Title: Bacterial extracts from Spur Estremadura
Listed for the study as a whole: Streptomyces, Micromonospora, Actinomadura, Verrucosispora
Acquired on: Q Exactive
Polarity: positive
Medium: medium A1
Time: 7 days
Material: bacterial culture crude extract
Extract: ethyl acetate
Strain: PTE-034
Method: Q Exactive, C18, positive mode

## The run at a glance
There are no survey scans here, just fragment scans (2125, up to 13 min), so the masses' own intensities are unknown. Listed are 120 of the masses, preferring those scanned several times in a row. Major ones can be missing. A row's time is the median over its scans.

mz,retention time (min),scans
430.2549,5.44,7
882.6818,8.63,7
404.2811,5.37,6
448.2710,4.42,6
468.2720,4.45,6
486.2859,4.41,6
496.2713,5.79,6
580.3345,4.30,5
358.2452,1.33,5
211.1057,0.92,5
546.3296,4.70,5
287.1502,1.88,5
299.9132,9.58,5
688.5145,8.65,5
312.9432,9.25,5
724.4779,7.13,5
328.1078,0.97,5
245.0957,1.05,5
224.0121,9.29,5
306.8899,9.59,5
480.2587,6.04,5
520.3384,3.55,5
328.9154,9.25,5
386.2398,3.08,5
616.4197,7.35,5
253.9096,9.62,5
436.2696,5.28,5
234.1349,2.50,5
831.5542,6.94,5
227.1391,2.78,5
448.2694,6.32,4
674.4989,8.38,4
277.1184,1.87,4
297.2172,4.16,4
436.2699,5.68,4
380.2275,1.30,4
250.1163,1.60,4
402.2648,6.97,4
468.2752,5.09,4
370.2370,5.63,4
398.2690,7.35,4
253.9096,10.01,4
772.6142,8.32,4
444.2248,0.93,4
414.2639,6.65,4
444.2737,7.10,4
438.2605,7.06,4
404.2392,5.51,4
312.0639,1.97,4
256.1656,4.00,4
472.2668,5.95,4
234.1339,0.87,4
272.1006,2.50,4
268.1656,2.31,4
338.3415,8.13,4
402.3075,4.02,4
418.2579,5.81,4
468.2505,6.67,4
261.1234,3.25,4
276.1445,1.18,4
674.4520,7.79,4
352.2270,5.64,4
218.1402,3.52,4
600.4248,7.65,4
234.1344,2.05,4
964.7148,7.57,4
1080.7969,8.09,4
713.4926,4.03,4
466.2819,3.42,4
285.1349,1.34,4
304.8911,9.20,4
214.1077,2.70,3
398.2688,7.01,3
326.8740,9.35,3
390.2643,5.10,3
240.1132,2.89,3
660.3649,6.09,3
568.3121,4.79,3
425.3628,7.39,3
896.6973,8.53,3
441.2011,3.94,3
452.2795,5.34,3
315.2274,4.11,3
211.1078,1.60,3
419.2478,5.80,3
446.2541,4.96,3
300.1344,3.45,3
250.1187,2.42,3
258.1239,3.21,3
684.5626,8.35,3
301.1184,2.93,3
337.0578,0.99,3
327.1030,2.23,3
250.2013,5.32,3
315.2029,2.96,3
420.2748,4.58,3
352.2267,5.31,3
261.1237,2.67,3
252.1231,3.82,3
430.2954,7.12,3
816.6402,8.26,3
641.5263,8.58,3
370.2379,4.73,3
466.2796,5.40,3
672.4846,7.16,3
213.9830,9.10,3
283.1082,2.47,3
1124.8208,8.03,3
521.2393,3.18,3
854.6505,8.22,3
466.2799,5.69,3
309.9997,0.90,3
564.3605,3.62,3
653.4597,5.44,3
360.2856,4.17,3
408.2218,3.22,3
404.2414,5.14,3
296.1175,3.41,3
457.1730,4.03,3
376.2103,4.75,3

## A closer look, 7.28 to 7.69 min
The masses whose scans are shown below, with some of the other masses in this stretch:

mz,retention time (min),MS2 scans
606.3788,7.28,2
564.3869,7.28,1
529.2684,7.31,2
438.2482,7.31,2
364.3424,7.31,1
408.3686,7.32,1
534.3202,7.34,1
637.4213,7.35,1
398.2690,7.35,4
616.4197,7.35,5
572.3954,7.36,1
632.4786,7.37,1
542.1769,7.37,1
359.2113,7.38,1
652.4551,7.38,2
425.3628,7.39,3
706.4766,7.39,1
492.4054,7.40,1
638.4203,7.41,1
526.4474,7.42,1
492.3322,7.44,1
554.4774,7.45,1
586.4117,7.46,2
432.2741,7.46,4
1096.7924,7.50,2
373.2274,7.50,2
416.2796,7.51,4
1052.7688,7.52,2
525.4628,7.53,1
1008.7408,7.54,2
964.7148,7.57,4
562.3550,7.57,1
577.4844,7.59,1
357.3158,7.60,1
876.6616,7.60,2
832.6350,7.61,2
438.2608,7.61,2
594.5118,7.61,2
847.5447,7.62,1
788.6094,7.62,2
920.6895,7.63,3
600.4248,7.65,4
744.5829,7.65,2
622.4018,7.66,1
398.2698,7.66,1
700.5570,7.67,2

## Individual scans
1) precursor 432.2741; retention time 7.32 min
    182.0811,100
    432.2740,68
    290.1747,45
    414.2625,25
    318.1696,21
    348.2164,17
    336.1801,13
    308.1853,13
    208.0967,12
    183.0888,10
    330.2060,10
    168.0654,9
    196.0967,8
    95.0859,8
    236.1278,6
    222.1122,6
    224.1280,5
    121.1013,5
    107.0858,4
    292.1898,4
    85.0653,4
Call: Composition C25H38NO5+; not identified further. Confidence 1.00.
Assigned peaks:
- 432.2740 = C25H38NO5+ precursor
- 414.2625 = C25H36NO4+
- 348.2164 = C20H30NO4+
- 336.1801 = C18H26NO5+
- 330.2060 = C20H28NO3+
- 318.1696 = C18H24NO4+
- 308.1853 = C17H26NO4+
- 292.1898 = C17H26NO3+
- 290.1747 = C17H24NO3+
- 236.1278 = C13H18NO3+
- 224.1280 = C12H18NO3+
- 222.1122 = C12H16NO3+
- 208.0967 = C11H14NO3+
- 196.0967 = C10H14NO3+
- 182.0811 = C9H12NO3+
- 168.0654 = C8H10NO3+
- 121.1013 = C9H13+
- 107.0858 = C8H11+
- 95.0859 = C7H11+
- 85.0653 = C5H9O+

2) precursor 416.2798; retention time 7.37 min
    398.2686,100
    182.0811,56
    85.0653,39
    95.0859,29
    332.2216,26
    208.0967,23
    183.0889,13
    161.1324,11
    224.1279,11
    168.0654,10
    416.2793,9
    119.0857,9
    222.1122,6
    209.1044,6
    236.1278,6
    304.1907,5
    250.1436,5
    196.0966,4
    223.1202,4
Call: Level 3: C25H37NO4 | [M+H]+ | Piericidin-A1-CD or isomer | CC=C(C)C(O)C(C)C=C(C)C=CCC(C)=CCc1[nH]c(OC)c(OC)c(=O)c1C.
Assigned peaks:
- 416.2793 = C25H38NO4+ precursor
- 398.2686 = C25H36NO3+
- 332.2216 = C20H30NO3+
- 304.1907 = C18H26NO3+
- 250.1436 = C14H20NO3+
- 236.1278 = C13H18NO3+
- 224.1279 = C12H18NO3+
- 222.1122 = C12H16NO3+
- 208.0967 = C11H14NO3+
- 196.0966 = C10H14NO3+
- 182.0811 = C9H12NO3+
- 168.0654 = C8H10NO3+
- 161.1324 = C12H17+
- 119.0857 = C9H11+

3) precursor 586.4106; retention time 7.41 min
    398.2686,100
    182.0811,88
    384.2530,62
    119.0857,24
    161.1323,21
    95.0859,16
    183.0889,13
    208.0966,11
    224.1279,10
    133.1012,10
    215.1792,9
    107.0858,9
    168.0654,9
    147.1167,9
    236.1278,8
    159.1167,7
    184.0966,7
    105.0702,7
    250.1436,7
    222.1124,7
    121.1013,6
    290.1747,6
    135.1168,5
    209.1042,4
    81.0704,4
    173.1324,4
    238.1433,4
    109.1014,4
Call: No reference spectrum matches. Candidate ion formulas, none certain: C35H56NO6+ 0.62. If C35H56NO6+: assigned ions: 398.2686 C25H36NO3+, 384.2530 C24H34NO3+, 290.1747 C17H24NO3+, 250.1436 C14H20NO3+, 238.1433 C13H20NO3+, 236.1278 C13H18NO3+, 224.1279 C12H18NO3+, 222.1124 C12H16NO3+, 215.1792 C16H23+, 208.0966 C11H14NO3+, 184.0966 C9H14NO3+, 182.0811 C9H12NO3+, 173.1324 C13H17+, 168.0654 C8H10NO3+, 161.1323 C12H17+, 159.1167 C12H15+, 147.1167 C11H15+, 135.1168 C10H15+, 133.1012 C10H13+, 121.1013 C9H13+, 119.0857 C9H11+, 109.1014 C8H13+, 107.0858 C8H11+, 105.0702 C8H9+, 95.0859 C7H11+, 81.0704 C6H9+.

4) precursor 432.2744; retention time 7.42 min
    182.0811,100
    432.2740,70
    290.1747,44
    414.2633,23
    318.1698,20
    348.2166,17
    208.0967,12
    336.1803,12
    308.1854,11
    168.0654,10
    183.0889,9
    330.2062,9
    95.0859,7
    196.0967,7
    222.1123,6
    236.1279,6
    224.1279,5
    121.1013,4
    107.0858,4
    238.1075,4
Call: Ion C25H38NO5+, likely [M+H]+ of C25H37NO5; structure open. Confidence 0.94.
Assigned peaks:
- 432.2740 = C25H38NO5+ precursor
- 414.2633 = C25H36NO4+
- 348.2166 = C20H30NO4+
- 336.1803 = C18H26NO5+
- 330.2062 = C20H28NO3+
- 318.1698 = C18H24NO4+
- 308.1854 = C17H26NO4+
- 290.1747 = C17H24NO3+
- 238.1075 = C12H16NO4+
- 236.1279 = C13H18NO3+
- 224.1279 = C12H18NO3+
- 222.1123 = C12H16NO3+
- 208.0967 = C11H14NO3+
- 196.0967 = C10H14NO3+
- 182.0811 = C9H12NO3+
- 168.0654 = C8H10NO3+
- 121.1013 = C9H13+
- 107.0858 = C8H11+
- 95.0859 = C7H11+

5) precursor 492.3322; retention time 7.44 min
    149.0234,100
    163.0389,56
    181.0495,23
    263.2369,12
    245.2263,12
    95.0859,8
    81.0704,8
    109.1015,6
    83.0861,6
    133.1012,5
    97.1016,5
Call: Ion C28H46NO6+, likely [M+NH4]+ of C28H42O6; structure open. Confidence 0.98.
Assigned peaks:
- 263.2369 = C18H31O+
- 245.2263 = C18H29+
- 181.0495 = C9H9O4+
- 163.0389 = C9H7O3+
- 149.0234 = C8H5O3+
- 133.1012 = C10H13+
- 109.1015 = C8H13+
- 97.1016 = C7H13+
- 95.0859 = C7H11+
- 83.0861 = C6H11+
- 81.0704 = C6H9+

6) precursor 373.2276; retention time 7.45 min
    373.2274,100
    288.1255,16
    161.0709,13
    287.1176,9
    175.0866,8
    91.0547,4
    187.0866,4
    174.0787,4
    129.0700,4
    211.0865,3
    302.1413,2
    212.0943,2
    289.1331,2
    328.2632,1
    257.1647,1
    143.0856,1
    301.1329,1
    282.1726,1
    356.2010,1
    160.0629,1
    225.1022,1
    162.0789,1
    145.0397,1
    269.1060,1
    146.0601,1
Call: Ion C25H29N2O+, likely [M+H]+ of C25H28N2O; structure open. Confidence 0.94.
Assigned peaks:
- 373.2274 = C25H29N2O+ precursor
- 356.2010 = C25H26NO+
- 302.1413 = C20H18N2O+•
- 301.1329 = C20H17N2O+
- 289.1331 = C19H17N2O+
- 288.1255 = C19H16N2O+•
- 287.1176 = C19H15N2O+
- 257.1647 = C16H21N2O+
- 225.1022 = C14H13N2O+
- 212.0943 = C13H12N2O+•
- 211.0865 = C13H11N2O+
- 187.0866 = C11H11N2O+
- 175.0866 = C10H11N2O+
- 174.0787 = C10H10N2O+•
- 161.0709 = C9H9N2O+
- 146.0601 = C9H8NO+
- 145.0397 = C8H5N2O+
- 143.0856 = C11H11+
- 129.0700 = C10H9+
- 91.0547 = C7H7+

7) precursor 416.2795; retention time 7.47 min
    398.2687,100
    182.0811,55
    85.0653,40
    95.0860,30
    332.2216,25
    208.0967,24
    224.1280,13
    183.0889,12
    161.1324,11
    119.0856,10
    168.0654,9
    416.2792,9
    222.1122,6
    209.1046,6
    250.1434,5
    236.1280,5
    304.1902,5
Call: C25H37NO4, [M+H]+: Piericidin-A1-CD or an isomer (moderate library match). CC=C(C)C(O)C(C)C=C(C)C=CCC(C)=CCc1[nH]c(OC)c(OC)c(=O)c1C.
Assigned peaks:
- 416.2792 = C25H38NO4+ precursor
- 398.2687 = C25H36NO3+
- 332.2216 = C20H30NO3+
- 304.1902 = C18H26NO3+
- 250.1434 = C14H20NO3+
- 236.1280 = C13H18NO3+
- 224.1280 = C12H18NO3+
- 222.1122 = C12H16NO3+
- 208.0967 = C11H14NO3+
- 182.0811 = C9H12NO3+
- 168.0654 = C8H10NO3+
- 161.1324 = C12H17+
- 119.0856 = C9H11+

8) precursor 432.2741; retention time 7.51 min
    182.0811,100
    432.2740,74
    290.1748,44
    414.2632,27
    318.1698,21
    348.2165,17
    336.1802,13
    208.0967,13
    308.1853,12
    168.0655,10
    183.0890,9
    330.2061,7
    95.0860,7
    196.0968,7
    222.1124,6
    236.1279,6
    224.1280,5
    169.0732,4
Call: Ion C25H38NO5+, likely [M+H]+ of C25H37NO5; structure open. Confidence 0.94.
Assigned peaks:
- 432.2740 = C25H38NO5+ precursor
- 414.2632 = C25H36NO4+
- 348.2165 = C20H30NO4+
- 336.1802 = C18H26NO5+
- 330.2061 = C20H28NO3+
- 318.1698 = C18H24NO4+
- 308.1853 = C17H26NO4+
- 290.1748 = C17H24NO3+
- 236.1279 = C13H18NO3+
- 224.1280 = C12H18NO3+
- 222.1124 = C12H16NO3+
- 208.0967 = C11H14NO3+
- 196.0968 = C10H14NO3+
- 182.0811 = C9H12NO3+
- 168.0655 = C8H10NO3+
- 95.0860 = C7H11+

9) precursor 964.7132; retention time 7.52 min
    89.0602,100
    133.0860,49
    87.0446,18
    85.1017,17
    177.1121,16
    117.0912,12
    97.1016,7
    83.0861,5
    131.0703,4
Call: Ion C48H102NO17+, likely [M+NH4]+ of C48H98O17; structure open. Confidence 0.96.
Assigned peaks:
- 177.1121 = C8H17O4+
- 133.0860 = C6H13O3+
- 131.0703 = C6H11O3+
- 117.0912 = C6H13O2+
- 97.1016 = C7H13+
- 89.0602 = C4H9O2+
- 87.0446 = C4H7O2+
- 85.1017 = C6H13+
- 83.0861 = C6H11+

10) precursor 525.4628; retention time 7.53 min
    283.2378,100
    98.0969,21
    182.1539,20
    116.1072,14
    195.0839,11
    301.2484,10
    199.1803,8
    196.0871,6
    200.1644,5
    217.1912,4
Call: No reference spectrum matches. Candidate ion formulas, none certain: C31H61N2O4+ 0.47. By mass alone: 98.0969 C6H12N+.

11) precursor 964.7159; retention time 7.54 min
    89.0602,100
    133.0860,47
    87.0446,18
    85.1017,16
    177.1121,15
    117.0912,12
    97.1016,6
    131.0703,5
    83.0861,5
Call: Ion C48H102NO17+, likely [M+NH4]+ of C48H98O17; structure open. Confidence 0.96.
Assigned peaks:
- 177.1121 = C8H17O4+
- 133.0860 = C6H13O3+
- 131.0703 = C6H11O3+
- 117.0912 = C6H13O2+
- 97.1016 = C7H13+
- 89.0602 = C4H9O2+
- 87.0446 = C4H7O2+
- 85.1017 = C6H13+
- 83.0861 = C6H11+

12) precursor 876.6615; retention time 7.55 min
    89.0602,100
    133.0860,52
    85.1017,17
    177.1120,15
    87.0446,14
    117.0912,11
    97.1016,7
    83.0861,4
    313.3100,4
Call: Ion C44H94NO15+, likely [M+NH4]+ of C44H90O15; structure open. Confidence 0.96. Class: Organooxygen compounds.
Structure candidates for C44H90O15 [M+NH4]+, most likely first:
- CCCCCCCCCCCCCCCCOCCOCCOCCOCCOCCOCCOCCOCCOCCOCCOCCOCCOCCOCCO (0.43)
- something else (0.57)
Assigned peaks:
- 313.3100 = C20H41O2+
- 177.1120 = C8H17O4+
- 133.0860 = C6H13O3+
- 117.0912 = C6H13O2+
- 97.1016 = C7H13+
- 89.0602 = C4H9O2+
- 87.0446 = C4H7O2+
- 85.1017 = C6H13+
- 83.0861 = C6H11+

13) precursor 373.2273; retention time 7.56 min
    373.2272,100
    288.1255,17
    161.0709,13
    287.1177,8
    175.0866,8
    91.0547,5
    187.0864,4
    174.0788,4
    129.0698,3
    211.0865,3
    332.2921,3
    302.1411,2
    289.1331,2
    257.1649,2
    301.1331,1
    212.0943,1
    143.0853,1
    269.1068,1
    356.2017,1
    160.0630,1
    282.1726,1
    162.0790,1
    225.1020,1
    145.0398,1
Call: Ion C25H29N2O+, likely [M+H]+ of C25H28N2O; structure open. Confidence 0.94.
Assigned peaks:
- 373.2272 = C25H29N2O+ precursor
- 356.2017 = C25H26NO+
- 302.1411 = C20H18N2O+•
- 301.1331 = C20H17N2O+
- 289.1331 = C19H17N2O+
- 288.1255 = C19H16N2O+•
- 287.1177 = C19H15N2O+
- 257.1649 = C16H21N2O+
- 225.1020 = C14H13N2O+
- 211.0865 = C13H11N2O+
- 187.0864 = C11H11N2O+
- 175.0866 = C10H11N2O+
- 174.0788 = C10H10N2O+•
- 161.0709 = C9H9N2O+
- 145.0398 = C8H5N2O+
- 143.0853 = C11H11+
- 129.0698 = C10H9+
- 91.0547 = C7H7+

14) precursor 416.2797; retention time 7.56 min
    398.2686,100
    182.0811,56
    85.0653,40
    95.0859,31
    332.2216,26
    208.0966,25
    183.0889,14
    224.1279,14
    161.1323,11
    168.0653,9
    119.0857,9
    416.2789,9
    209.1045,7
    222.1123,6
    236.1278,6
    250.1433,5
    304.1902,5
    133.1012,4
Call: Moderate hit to Piericidin-A1-CD, CC=C(C)C(O)C(C)C=C(C)C=CCC(C)=CCc1[nH]c(OC)c(OC)c(=O)c1C; C25H37NO4 as [M+H]+. The formula is firmer than the structure. (Prenol lipids).
Assigned peaks:
- 416.2789 = C25H38NO4+ precursor
- 398.2686 = C25H36NO3+
- 332.2216 = C20H30NO3+
- 304.1902 = C18H26NO3+
- 250.1433 = C14H20NO3+
- 236.1278 = C13H18NO3+
- 224.1279 = C12H18NO3+
- 222.1123 = C12H16NO3+
- 208.0966 = C11H14NO3+
- 182.0811 = C9H12NO3+
- 168.0653 = C8H10NO3+
- 161.1323 = C12H17+
- 133.1012 = C10H13+
- 119.0857 = C9H11+

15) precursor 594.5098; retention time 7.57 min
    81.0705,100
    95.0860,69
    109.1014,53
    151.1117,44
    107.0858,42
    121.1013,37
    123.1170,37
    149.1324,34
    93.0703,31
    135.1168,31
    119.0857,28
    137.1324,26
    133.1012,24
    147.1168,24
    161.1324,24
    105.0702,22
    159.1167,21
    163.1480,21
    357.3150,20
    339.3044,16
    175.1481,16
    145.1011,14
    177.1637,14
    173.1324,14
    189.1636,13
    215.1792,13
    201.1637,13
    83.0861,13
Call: Ion C36H68NO5+, likely [M+NH4]+ of C36H64O5; structure open. Confidence 0.79.
Assigned peaks:
- 215.1792 = C16H23+
- 201.1637 = C15H21+
- 189.1636 = C14H21+
- 177.1637 = C13H21+
- 175.1481 = C13H19+
- 173.1324 = C13H17+
- 163.1480 = C12H19+
- 161.1324 = C12H17+
- 159.1167 = C12H15+
- 151.1117 = C10H15O+
- 149.1324 = C11H17+
- 147.1168 = C11H15+
- 145.1011 = C11H13+
- 137.1324 = C10H17+
- 135.1168 = C10H15+
- 133.1012 = C10H13+
- 123.1170 = C9H15+
- 121.1013 = C9H13+
- 119.0857 = C9H11+
- 109.1014 = C8H13+
- 107.0858 = C8H11+
- 105.0702 = C8H9+
- 95.0860 = C7H11+
- 93.0703 = C7H9+
- 83.0861 = C6H11+
- 81.0705 = C6H9+

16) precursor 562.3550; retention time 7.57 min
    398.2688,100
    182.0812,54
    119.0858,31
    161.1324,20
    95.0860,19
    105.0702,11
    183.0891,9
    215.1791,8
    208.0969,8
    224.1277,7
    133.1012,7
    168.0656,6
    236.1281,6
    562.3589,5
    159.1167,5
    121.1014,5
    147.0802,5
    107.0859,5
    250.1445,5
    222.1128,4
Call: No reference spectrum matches. Candidate ion formulas, none certain: C35H48NO5+ 0.23. By mass alone: 161.1324 C12H17+, 159.1167 C12H15+, 133.1012 C10H13+, 119.0858 C9H11+, 105.0702 C8H9+, 95.0860 C7H11+.

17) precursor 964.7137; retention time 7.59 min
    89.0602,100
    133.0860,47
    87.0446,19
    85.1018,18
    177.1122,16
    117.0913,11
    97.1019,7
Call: Ion C48H102NO17+, likely [M+NH4]+ of C48H98O17; structure open. Confidence 0.95.
Assigned peaks:
- 177.1122 = C8H17O4+
- 133.0860 = C6H13O3+
- 117.0913 = C6H13O2+
- 97.1019 = C7H13+
- 89.0602 = C4H9O2+
- 87.0446 = C4H7O2+
- 85.1018 = C6H13+

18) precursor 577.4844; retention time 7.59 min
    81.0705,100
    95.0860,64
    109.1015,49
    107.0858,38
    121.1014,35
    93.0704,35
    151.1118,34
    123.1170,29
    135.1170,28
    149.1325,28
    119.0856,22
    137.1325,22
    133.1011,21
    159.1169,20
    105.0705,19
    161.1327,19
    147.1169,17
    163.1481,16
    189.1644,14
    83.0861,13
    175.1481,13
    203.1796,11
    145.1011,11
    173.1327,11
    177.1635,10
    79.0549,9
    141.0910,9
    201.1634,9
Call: Elutes with scan 15, and together they fit one molecule, C36H64O5, as [M+NH4]+ there and [M+H]+ here. That would make the ion C36H65O5+.
Assigned peaks:
- 203.1796 = C15H23+
- 201.1634 = C15H21+
- 189.1644 = C14H21+
- 177.1635 = C13H21+
- 175.1481 = C13H19+
- 173.1327 = C13H17+
- 163.1481 = C12H19+
- 161.1327 = C12H17+
- 159.1169 = C12H15+
- 151.1118 = C10H15O+
- 149.1325 = C11H17+
- 147.1169 = C11H15+
- 145.1011 = C11H13+
- 141.0910 = C8H13O2+
- 137.1325 = C10H17+
- 135.1170 = C10H15+
- 133.1011 = C10H13+
- 123.1170 = C9H15+
- 121.1014 = C9H13+
- 119.0856 = C9H11+
- 109.1015 = C8H13+
- 107.0858 = C8H11+
- 105.0705 = C8H9+
- 95.0860 = C7H11+
- 93.0704 = C7H9+
- 83.0861 = C6H11+
- 81.0705 = C6H9+
- 79.0549 = C6H7+

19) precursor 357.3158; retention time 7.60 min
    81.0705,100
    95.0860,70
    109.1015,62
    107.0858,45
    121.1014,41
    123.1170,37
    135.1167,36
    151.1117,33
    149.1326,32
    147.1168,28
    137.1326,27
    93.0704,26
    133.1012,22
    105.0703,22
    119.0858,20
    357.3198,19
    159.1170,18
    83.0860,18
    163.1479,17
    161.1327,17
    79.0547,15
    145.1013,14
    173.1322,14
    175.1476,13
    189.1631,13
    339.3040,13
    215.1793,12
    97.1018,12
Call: Composition C25H41O+; not identified further. Confidence 0.99.
Assigned peaks:
- 357.3198 = C25H41O+ precursor
- 339.3040 = C25H39+
- 215.1793 = C16H23+
- 189.1631 = C14H21+
- 175.1476 = C13H19+
- 173.1322 = C13H17+
- 163.1479 = C12H19+
- 161.1327 = C12H17+
- 159.1170 = C12H15+
- 151.1117 = C10H15O+
- 149.1326 = C11H17+
- 147.1168 = C11H15+
- 145.1013 = C11H13+
- 137.1326 = C10H17+
- 135.1167 = C10H15+
- 133.1012 = C10H13+
- 123.1170 = C9H15+
- 121.1014 = C9H13+
- 119.0858 = C9H11+
- 109.1015 = C8H13+
- 107.0858 = C8H11+
- 105.0703 = C8H9+
- 97.1018 = C7H13+
- 95.0860 = C7H11+
- 93.0704 = C7H9+
- 83.0860 = C6H11+
- 81.0705 = C6H9+
- 79.0547 = C6H7+

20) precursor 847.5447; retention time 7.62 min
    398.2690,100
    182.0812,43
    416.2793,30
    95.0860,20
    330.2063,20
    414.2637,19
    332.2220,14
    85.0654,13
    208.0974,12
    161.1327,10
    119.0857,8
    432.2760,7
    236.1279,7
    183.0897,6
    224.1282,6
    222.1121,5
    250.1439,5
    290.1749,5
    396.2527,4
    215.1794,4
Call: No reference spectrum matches. Formula: undetermined. By mass alone: 161.1327 C12H17+, 119.0857 C9H11+, 95.0860 C7H11+, 85.0654 C5H9O+.

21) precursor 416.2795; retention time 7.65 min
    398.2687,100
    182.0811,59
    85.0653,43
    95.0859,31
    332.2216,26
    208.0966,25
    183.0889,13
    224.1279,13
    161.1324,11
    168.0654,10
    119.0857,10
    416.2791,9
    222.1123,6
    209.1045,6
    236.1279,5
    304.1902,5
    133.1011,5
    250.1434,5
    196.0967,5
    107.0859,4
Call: [M+H]+ of C25H37NO4. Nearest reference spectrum Piericidin-A1-CD, CC=C(C)C(O)C(C)C=C(C)C=CCC(C)=CCc1[nH]c(OC)c(OC)c(=O)c1C; the fit is partial, so an isomer is as likely.
Assigned peaks:
- 416.2791 = C25H38NO4+ precursor
- 398.2687 = C25H36NO3+
- 332.2216 = C20H30NO3+
- 304.1902 = C18H26NO3+
- 250.1434 = C14H20NO3+
- 236.1279 = C13H18NO3+
- 224.1279 = C12H18NO3+
- 222.1123 = C12H16NO3+
- 208.0966 = C11H14NO3+
- 196.0967 = C10H14NO3+
- 182.0811 = C9H12NO3+
- 168.0654 = C8H10NO3+
- 161.1324 = C12H17+
- 133.1011 = C10H13+
- 119.0857 = C9H11+
- 107.0859 = C8H11+

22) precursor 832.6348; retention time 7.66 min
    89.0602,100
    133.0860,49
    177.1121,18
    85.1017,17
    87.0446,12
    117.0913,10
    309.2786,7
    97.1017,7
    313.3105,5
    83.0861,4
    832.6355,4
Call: Ion C42H90NO14+, likely [M+NH4]+ of C42H86O14; structure open. Confidence 0.96. Class: Organooxygen compounds.
Assigned peaks:
- 832.6355 = C42H90NO14+ precursor
- 313.3105 = C20H41O2+
- 309.2786 = C20H37O2+
- 177.1121 = C8H17O4+
- 133.0860 = C6H13O3+
- 117.0913 = C6H13O2+
- 97.1017 = C7H13+
- 89.0602 = C4H9O2+
- 87.0446 = C4H7O2+
- 85.1017 = C6H13+
- 83.0861 = C6H11+

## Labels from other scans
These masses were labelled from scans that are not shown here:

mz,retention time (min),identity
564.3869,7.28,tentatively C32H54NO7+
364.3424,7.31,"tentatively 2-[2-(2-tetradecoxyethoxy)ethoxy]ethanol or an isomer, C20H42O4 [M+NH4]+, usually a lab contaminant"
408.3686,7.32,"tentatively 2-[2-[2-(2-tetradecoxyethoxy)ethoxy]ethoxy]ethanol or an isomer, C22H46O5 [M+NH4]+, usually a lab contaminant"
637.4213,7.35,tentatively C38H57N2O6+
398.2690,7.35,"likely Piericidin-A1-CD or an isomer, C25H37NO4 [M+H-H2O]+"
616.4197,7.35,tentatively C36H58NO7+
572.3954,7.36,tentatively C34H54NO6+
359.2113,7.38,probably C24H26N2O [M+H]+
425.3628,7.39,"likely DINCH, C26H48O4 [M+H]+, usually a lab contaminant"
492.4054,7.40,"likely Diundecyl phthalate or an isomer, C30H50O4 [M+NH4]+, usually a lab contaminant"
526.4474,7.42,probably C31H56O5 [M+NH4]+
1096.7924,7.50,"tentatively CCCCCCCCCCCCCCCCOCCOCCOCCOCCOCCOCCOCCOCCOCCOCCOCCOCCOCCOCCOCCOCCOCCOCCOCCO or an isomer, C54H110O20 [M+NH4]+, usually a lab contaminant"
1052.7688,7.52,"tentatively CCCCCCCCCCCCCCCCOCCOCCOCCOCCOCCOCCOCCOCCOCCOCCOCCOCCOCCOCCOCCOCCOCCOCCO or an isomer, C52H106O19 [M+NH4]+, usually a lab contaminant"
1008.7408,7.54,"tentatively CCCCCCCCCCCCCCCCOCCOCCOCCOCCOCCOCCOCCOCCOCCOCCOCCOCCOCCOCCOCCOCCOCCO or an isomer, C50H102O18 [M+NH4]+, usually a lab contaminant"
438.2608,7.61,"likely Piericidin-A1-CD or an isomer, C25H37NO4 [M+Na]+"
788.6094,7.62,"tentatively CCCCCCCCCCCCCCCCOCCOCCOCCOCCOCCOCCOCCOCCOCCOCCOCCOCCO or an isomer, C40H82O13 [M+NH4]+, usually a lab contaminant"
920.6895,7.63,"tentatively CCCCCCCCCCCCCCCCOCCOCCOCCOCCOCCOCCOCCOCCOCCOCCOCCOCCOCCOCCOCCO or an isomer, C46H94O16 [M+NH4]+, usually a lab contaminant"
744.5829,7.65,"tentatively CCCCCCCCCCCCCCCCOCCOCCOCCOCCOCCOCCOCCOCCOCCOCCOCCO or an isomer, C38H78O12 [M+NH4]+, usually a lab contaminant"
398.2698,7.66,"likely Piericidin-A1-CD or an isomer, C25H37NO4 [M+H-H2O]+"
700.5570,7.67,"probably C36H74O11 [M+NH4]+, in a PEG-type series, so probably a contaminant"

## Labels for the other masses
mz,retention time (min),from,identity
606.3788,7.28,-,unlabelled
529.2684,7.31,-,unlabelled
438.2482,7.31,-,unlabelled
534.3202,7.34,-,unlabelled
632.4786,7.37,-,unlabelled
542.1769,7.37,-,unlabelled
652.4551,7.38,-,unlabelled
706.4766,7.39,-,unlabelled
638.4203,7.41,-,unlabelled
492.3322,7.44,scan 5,probably C28H42O6 [M+NH4]+
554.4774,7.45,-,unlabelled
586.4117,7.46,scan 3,unlabelled
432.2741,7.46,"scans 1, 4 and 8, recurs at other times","probably C25H37NO5 [M+H]+ (perhaps background, or a peak's tail)"
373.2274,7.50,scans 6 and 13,probably C25H28N2O [M+H]+
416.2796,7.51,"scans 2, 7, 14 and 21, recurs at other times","tentatively Piericidin-A1-CD or an isomer, C25H37NO4 [M+H]+ (perhaps background, or a peak's tail)"
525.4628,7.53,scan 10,unlabelled
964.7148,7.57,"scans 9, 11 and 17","probably C48H98O17 [M+NH4]+, in a PEG-type series, so probably a contaminant"
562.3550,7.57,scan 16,unlabelled
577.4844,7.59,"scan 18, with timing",probably [M+H]+ of the molecule that gives 594.5118 (C36H64O5)
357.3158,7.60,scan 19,C25H41O+
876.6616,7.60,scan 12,"probably C44H90O15 [M+NH4]+, in a PEG-type series, so probably a contaminant"
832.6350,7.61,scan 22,"probably C42H86O14 [M+NH4]+, in a PEG-type series, so probably a contaminant"
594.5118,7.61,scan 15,probably C36H64O5 [M+NH4]+
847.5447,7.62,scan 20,unlabelled
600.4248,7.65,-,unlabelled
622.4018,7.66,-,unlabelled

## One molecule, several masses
- At 7.61 min, 2 masses probably come from one molecule, C36H64O5: 594.5118 [M+NH4]+ and 577.4844 [M+H]+.